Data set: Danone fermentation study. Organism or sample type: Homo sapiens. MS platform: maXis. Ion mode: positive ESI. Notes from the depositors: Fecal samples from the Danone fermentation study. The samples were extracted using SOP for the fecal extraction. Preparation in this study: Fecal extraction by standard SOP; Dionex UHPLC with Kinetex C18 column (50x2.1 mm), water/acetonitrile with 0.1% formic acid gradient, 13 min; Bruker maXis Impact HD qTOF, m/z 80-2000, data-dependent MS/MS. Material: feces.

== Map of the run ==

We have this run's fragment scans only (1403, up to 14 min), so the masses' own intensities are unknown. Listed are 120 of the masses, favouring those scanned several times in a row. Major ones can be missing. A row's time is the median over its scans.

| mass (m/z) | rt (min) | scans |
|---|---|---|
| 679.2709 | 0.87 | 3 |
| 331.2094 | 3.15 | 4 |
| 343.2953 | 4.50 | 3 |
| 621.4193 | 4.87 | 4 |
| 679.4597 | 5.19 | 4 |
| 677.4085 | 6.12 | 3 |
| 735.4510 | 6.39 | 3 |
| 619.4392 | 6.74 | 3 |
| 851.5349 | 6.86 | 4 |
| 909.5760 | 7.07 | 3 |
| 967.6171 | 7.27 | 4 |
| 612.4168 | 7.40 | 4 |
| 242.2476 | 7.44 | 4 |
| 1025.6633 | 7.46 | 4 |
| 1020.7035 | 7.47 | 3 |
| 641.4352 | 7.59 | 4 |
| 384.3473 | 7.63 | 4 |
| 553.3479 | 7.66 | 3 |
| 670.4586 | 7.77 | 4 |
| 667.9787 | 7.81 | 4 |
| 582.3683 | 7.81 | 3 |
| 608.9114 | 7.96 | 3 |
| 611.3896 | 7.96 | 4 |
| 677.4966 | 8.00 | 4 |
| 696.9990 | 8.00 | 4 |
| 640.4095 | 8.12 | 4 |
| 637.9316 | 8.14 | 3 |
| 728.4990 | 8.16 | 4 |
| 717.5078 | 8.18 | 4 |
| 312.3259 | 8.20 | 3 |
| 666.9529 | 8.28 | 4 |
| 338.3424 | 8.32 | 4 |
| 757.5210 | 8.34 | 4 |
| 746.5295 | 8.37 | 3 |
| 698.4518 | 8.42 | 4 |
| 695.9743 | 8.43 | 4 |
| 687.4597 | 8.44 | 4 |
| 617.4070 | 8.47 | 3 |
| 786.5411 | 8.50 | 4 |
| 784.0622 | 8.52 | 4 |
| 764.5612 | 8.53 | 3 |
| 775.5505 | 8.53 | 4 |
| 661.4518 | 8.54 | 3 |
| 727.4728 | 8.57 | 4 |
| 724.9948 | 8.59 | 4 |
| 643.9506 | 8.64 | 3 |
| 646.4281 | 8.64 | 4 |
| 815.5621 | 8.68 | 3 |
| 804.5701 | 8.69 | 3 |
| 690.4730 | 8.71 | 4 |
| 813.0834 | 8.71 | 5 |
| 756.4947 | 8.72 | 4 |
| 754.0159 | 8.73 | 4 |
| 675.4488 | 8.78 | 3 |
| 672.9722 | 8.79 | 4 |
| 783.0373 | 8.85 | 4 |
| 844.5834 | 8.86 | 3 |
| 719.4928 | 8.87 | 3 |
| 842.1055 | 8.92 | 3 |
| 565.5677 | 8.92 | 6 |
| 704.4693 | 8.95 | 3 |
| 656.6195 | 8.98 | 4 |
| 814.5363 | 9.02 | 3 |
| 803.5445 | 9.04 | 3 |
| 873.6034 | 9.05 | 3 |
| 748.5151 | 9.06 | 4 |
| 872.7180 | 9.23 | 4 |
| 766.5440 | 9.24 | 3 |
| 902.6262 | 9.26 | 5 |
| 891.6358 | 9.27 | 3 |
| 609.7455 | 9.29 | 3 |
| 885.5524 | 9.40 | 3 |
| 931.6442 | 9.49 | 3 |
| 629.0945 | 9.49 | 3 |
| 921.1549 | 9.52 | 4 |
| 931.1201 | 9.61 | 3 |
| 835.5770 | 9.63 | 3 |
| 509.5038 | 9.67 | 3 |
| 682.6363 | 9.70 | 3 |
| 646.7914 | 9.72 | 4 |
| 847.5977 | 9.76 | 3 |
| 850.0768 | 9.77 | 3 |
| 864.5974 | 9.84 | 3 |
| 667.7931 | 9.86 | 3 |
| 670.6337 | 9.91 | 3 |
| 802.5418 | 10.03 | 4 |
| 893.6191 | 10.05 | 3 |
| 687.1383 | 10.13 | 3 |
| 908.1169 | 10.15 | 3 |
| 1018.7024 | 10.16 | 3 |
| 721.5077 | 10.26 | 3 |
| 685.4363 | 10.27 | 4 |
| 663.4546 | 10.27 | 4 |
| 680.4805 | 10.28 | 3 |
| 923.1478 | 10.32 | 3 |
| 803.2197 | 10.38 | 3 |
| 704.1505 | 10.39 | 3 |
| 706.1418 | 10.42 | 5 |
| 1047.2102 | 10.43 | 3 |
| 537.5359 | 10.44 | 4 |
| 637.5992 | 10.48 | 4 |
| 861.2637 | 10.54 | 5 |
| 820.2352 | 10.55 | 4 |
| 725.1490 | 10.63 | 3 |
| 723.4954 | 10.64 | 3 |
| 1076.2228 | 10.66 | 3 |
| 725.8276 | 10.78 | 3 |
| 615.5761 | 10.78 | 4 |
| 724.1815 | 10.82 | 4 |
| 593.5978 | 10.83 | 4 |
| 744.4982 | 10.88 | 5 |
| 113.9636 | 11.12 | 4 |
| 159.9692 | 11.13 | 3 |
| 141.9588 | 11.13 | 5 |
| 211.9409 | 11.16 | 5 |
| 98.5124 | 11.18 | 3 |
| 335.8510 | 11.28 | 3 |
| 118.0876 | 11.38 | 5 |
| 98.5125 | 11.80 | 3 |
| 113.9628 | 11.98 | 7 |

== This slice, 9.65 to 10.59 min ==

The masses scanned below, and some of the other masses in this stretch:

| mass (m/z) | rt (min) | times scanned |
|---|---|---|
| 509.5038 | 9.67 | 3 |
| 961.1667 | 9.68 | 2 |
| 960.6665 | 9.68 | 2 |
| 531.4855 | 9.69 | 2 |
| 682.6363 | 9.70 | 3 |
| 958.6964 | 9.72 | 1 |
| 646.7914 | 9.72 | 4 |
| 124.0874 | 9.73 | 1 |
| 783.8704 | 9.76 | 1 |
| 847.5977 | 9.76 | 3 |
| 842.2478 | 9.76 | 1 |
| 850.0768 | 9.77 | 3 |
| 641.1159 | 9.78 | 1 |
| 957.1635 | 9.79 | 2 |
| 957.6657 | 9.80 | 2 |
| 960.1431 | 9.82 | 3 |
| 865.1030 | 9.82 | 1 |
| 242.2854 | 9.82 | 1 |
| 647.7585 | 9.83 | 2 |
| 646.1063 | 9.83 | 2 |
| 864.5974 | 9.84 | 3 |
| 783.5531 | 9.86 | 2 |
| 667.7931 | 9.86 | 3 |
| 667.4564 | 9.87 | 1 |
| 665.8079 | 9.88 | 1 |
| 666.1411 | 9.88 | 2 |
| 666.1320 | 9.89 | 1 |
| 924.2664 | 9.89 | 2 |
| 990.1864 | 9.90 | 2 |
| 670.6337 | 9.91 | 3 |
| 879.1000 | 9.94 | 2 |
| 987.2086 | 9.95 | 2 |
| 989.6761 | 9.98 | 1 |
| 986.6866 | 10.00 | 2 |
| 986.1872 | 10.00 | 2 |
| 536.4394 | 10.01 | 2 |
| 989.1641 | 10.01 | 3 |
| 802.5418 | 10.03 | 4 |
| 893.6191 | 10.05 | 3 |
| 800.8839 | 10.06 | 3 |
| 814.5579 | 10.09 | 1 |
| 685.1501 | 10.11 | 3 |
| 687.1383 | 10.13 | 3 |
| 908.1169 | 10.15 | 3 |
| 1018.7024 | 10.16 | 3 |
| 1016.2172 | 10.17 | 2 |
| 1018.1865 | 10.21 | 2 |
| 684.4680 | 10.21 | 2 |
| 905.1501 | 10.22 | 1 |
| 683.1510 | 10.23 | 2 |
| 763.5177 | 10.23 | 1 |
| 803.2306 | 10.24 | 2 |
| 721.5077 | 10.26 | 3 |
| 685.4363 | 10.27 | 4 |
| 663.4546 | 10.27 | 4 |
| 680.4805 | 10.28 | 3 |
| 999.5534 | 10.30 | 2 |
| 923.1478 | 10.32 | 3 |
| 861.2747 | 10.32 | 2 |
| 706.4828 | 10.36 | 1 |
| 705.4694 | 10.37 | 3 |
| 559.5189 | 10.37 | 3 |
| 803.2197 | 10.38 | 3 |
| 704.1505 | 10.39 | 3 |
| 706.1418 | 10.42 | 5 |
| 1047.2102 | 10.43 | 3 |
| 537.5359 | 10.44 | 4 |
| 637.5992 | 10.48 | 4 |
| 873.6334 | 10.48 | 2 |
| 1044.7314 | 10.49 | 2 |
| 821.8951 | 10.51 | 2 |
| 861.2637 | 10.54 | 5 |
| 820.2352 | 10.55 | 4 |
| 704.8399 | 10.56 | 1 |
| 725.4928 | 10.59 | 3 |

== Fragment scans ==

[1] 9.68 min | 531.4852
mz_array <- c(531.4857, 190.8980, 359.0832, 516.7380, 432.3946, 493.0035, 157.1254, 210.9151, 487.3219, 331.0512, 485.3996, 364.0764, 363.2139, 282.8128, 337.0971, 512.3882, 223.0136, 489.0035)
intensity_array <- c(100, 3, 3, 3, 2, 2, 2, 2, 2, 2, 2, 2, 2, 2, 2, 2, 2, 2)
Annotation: Ion formula probably C32H64N2NaO2+. Another ion of the same compound would help confirm this.

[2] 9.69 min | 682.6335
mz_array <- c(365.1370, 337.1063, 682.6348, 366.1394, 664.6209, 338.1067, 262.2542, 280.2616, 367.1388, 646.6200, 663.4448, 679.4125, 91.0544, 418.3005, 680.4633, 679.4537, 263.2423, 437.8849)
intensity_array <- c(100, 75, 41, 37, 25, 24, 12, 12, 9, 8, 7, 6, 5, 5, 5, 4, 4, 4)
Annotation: Composition C42H84NO5+; not identified further.

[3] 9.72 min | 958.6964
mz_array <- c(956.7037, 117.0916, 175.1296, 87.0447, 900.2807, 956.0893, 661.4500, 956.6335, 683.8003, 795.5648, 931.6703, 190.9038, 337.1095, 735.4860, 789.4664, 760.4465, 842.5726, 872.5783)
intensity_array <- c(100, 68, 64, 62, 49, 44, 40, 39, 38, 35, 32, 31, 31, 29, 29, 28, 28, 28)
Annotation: Fragments with one fitting formula: 117.0916 C6H13O2+, 87.0447 C4H7O2+.

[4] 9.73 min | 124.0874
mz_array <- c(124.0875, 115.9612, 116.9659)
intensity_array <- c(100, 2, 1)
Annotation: Ion formula probably C6H10N3+. A better scan would help confirm this.

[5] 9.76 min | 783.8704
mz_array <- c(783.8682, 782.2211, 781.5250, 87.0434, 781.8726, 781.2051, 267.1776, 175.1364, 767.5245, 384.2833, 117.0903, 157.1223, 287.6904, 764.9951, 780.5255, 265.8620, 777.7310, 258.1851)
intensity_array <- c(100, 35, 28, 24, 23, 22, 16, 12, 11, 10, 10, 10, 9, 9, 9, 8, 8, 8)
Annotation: Fragments with one fitting formula: 157.1223 C9H17O2+, 87.0434 C4H7O2+.

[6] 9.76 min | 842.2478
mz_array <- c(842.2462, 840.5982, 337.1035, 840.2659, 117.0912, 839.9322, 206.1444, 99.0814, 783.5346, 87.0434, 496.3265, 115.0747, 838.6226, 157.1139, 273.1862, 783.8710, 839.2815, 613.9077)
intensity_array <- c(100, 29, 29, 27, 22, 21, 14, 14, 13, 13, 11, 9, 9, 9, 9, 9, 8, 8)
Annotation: Fragments with one fitting formula: 117.0912 C6H13O2+, 87.0434 C4H7O2+.

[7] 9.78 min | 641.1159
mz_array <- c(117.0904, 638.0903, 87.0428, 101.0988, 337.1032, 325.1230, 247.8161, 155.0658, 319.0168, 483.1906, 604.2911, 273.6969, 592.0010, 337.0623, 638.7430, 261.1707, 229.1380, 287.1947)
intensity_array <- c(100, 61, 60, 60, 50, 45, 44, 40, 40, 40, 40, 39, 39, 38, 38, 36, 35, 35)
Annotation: Ion formula probably C30H25O16+. A better scan would help confirm this.

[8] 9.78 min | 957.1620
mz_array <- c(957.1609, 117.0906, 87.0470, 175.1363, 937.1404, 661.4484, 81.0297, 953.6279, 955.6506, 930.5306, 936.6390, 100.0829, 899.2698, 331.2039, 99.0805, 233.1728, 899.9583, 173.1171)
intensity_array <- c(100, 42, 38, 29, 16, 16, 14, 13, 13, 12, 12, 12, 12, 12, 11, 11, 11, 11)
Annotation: Fragments with one fitting formula: 99.0805 C6H11O+.

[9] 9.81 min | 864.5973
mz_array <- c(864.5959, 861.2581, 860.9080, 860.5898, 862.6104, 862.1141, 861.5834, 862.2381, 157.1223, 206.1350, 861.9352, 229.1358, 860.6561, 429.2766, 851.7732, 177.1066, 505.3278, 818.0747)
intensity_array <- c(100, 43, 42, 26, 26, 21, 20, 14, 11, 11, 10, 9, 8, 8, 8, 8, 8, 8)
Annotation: Fragments with one fitting formula: 157.1223 C9H17O2+.

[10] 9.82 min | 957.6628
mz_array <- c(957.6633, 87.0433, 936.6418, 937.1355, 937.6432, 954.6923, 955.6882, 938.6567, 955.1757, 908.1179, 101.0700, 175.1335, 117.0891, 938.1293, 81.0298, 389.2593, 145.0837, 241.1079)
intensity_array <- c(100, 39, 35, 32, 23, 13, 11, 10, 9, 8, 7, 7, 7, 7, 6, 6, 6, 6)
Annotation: Fragments with one fitting formula: 101.0700 C4H9N2O+, 87.0433 C4H7O2+.

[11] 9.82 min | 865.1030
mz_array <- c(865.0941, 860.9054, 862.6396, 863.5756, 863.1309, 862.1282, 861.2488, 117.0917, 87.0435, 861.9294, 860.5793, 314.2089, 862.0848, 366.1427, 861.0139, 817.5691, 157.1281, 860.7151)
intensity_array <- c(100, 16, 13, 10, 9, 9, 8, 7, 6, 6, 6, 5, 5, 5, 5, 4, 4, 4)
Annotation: Fragments with one fitting formula: 117.0917 C6H13O2+, 87.0435 C4H7O2+.

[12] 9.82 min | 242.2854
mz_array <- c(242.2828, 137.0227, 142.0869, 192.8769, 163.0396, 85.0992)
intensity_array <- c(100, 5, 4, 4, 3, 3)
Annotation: Ion formula probably C16H36N+. A better scan would help confirm this.

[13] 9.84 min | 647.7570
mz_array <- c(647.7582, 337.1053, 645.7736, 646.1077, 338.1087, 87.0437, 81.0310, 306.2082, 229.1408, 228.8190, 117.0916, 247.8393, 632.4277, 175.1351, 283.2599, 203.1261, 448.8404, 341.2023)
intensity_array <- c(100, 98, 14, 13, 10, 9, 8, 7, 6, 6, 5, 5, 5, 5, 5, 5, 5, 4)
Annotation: Fragments with one fitting formula: 117.0916 C6H13O2+, 87.0437 C4H7O2+.

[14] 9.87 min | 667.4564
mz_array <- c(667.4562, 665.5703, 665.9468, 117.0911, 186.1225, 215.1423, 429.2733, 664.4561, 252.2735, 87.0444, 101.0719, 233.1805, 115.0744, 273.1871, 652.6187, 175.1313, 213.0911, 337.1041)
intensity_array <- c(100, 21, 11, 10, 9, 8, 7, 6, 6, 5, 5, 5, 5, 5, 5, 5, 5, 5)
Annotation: Fragments with one fitting formula: 117.0911 C6H13O2+, 87.0444 C4H7O2+.

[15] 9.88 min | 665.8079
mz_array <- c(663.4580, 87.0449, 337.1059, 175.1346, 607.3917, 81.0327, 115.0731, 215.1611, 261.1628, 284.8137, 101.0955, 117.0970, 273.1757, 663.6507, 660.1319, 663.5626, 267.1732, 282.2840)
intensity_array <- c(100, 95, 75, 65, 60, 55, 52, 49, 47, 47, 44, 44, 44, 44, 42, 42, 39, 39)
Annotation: Reads as inorganic or metal-containing ion. A better scan would help confirm this.

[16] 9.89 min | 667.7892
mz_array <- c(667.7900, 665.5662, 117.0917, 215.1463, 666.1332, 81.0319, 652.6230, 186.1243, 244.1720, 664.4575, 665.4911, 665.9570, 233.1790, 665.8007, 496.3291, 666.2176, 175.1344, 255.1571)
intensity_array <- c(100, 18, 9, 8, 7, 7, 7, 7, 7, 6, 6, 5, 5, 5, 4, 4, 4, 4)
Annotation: Reads as inorganic or metal-containing ion. A better scan would help confirm this.

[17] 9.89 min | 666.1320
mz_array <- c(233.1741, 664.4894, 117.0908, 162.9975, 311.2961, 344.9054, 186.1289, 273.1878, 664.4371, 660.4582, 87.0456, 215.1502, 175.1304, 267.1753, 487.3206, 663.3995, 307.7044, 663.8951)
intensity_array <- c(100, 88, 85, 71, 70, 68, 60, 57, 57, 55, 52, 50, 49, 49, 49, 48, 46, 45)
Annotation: Ion formula probably C21H30N7O14P2+.

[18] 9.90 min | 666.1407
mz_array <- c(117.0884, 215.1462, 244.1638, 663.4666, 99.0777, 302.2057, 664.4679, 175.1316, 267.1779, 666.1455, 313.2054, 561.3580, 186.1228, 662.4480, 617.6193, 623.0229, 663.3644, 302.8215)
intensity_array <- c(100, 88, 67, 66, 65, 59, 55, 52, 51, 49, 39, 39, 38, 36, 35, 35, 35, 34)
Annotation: Reads as inorganic or metal-containing ion. A better scan would help confirm this.

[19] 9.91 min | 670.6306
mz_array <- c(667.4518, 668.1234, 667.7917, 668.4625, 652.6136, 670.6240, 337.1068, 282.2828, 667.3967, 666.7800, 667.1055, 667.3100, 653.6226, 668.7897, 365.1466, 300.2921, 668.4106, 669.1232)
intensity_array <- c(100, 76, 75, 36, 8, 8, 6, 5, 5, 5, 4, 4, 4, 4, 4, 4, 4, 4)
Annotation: Ion formula probably C41H84NO5+. Some main peaks are unassigned, so the spectrum may be mixed.

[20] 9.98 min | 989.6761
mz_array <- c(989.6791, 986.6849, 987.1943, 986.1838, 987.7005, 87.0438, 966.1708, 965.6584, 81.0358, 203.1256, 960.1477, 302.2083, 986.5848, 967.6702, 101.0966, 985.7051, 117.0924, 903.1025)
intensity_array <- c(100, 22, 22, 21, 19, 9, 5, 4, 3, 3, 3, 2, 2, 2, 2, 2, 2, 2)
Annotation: Fragments with one fitting formula: 101.0966 C6H13O+, 87.0438 C4H7O2+.

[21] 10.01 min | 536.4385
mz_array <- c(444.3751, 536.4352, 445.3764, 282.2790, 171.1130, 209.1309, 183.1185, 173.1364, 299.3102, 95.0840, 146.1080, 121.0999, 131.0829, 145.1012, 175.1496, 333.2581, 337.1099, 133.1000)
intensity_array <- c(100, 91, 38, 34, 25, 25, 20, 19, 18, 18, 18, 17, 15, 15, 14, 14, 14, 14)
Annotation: Fragments with one fitting formula: 145.1012 C11H13+.

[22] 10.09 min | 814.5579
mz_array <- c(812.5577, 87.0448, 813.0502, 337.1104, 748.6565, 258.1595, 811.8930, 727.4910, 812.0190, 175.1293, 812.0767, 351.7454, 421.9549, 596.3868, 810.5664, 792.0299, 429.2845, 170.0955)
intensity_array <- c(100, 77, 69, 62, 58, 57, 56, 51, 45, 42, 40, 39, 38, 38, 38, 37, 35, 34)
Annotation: Ion formula probably C42H82NNaO10P+.

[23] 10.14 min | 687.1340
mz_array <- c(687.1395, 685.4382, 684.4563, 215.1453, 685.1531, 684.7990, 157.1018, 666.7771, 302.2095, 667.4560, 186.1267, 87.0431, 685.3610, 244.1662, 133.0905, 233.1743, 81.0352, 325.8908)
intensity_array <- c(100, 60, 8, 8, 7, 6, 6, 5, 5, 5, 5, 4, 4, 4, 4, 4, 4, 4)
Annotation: Fragments with one fitting formula: 157.1018 C12H13+, 87.0431 C4H7O2+.

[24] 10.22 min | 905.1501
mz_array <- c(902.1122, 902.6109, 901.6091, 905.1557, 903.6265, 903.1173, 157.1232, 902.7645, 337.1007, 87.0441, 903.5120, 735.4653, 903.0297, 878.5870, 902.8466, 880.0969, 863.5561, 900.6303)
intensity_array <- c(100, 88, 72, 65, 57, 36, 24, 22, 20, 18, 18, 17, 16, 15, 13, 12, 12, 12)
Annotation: Fragments with one fitting formula: 87.0441 C4H7O2+.

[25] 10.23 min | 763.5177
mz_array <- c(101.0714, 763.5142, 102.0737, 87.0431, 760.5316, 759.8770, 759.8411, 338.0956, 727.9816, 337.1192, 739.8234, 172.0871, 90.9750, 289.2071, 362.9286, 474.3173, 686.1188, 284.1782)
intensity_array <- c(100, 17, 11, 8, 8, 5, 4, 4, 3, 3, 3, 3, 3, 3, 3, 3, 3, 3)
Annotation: Fragments with one fitting formula: 101.0714 C4H9N2O+, 87.0431 C4H7O2+.

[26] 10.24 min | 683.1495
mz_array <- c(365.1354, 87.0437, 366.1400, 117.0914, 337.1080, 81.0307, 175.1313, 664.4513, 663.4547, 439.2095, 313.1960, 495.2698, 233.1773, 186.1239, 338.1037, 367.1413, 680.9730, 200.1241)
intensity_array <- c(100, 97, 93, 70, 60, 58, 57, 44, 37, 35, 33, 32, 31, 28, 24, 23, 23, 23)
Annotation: Fragments with one fitting formula: 117.0914 C6H13O2+, 87.0437 C4H7O2+.

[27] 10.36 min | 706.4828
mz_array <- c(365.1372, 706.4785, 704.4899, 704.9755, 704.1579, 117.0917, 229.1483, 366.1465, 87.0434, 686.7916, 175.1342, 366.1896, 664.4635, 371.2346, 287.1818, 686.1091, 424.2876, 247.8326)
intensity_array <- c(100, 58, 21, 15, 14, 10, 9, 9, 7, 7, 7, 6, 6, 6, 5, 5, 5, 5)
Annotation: Fragments with one fitting formula: 117.0917 C6H13O2+, 87.0434 C4H7O2+.

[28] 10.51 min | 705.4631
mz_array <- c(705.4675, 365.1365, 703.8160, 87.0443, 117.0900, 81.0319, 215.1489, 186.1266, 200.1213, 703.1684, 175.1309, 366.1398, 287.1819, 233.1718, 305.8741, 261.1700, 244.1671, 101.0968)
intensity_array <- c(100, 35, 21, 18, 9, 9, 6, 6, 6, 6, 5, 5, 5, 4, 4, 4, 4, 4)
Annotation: Fragments with one fitting formula: 101.0968 C6H13O+, 87.0443 C4H7O2+.

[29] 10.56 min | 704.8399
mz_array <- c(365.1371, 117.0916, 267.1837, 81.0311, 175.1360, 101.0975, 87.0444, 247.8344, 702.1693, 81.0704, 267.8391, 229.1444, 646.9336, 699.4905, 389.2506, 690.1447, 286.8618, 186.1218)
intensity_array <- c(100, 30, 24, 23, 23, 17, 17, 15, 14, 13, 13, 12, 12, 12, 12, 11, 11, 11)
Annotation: Fragments with one fitting formula: 117.0916 C6H13O2+, 87.0444 C4H7O2+, 81.0704 C6H9+.

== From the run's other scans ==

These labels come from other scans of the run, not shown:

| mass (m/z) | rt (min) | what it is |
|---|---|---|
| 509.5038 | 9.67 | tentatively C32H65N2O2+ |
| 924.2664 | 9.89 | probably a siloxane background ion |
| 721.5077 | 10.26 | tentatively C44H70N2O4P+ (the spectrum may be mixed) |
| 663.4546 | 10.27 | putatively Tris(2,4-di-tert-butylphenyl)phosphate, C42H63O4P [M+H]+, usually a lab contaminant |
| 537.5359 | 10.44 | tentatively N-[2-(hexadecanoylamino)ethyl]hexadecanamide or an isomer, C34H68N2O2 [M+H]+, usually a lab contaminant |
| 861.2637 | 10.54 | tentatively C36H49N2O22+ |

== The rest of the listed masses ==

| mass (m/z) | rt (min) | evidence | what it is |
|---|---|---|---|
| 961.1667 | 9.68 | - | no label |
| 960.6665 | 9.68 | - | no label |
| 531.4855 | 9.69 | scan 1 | tentatively C32H64N2NaO2+ |
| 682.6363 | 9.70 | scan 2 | probably C42H84NO5+ |
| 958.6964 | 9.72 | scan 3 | no label |
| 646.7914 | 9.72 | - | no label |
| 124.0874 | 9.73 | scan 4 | tentatively C6H10N3+ |
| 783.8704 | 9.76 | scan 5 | no label |
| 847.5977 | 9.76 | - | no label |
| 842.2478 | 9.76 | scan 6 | no label |
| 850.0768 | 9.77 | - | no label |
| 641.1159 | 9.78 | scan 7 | tentatively C30H25O16+ |
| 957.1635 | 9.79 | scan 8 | no label |
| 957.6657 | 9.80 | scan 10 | no label |
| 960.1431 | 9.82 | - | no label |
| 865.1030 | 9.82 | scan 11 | no label |
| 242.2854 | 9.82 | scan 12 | tentatively C16H36N+ |
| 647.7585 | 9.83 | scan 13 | no label |
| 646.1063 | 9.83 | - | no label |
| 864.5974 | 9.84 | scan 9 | no label |
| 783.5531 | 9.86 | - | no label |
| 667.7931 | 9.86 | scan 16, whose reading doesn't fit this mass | no label |
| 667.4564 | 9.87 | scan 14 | no label |
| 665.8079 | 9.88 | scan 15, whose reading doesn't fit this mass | no label |
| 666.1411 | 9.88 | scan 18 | probably an inorganic or metal-containing ion |
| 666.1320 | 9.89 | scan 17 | tentatively C21H30N7O14P2+ |
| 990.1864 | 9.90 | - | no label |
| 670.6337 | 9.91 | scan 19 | tentatively C41H84NO5+ (the spectrum may be mixed) |
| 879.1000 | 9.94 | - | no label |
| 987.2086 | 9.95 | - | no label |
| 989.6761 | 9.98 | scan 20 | no label |
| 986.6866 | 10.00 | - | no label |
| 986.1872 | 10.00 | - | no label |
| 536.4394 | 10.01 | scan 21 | no label |
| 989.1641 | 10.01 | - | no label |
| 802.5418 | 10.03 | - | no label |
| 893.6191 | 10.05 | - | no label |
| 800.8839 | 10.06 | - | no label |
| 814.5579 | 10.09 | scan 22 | tentatively C42H82NNaO10P+ |
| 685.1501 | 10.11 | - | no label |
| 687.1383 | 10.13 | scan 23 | no label |
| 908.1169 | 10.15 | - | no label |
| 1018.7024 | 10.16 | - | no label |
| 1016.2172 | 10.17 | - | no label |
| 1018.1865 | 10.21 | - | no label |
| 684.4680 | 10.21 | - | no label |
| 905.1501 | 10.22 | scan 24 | no label |
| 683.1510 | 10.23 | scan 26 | no label |
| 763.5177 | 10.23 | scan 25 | no label |
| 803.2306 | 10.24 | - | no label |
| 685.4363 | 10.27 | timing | probably [M+Na]+ of the molecule that gives 663.4546 (putatively Tris(2,4-di-tert-butylphenyl)phosphate), usually a lab contaminant |
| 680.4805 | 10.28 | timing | probably [M+NH4]+ of the molecule that gives 663.4546 (putatively Tris(2,4-di-tert-butylphenyl)phosphate), usually a lab contaminant |
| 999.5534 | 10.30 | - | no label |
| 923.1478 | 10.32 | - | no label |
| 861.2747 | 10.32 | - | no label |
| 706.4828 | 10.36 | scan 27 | no label |
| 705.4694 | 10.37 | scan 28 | no label |
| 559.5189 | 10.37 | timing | probably [M+Na]+ of the molecule that gives 537.5359 (tentatively N-[2-(hexadecanoylamino)ethyl]hexadecanamide or an isomer), usually a lab contaminant |
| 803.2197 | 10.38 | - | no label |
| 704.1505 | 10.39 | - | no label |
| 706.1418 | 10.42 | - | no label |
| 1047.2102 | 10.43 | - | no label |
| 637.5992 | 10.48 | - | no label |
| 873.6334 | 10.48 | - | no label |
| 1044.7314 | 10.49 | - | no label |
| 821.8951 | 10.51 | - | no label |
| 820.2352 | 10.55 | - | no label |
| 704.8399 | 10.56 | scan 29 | no label |
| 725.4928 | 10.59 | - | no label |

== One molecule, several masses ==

- At 10.27 min, 3 masses probably come from one molecule, putatively Tris(2,4-di-tert-butylphenyl)phosphate (C42H63O4P), usually a lab contaminant: 663.4546 [M+H]+, 685.4363 [M+Na]+ and 680.4805 [M+NH4]+.
- At 10.44 min, 2 masses probably come from one molecule, tentatively N-[2-(hexadecanoylamino)ethyl]hexadecanamide or an isomer (C34H68N2O2), usually a lab contaminant: 537.5359 [M+H]+ and 559.5189 [M+Na]+.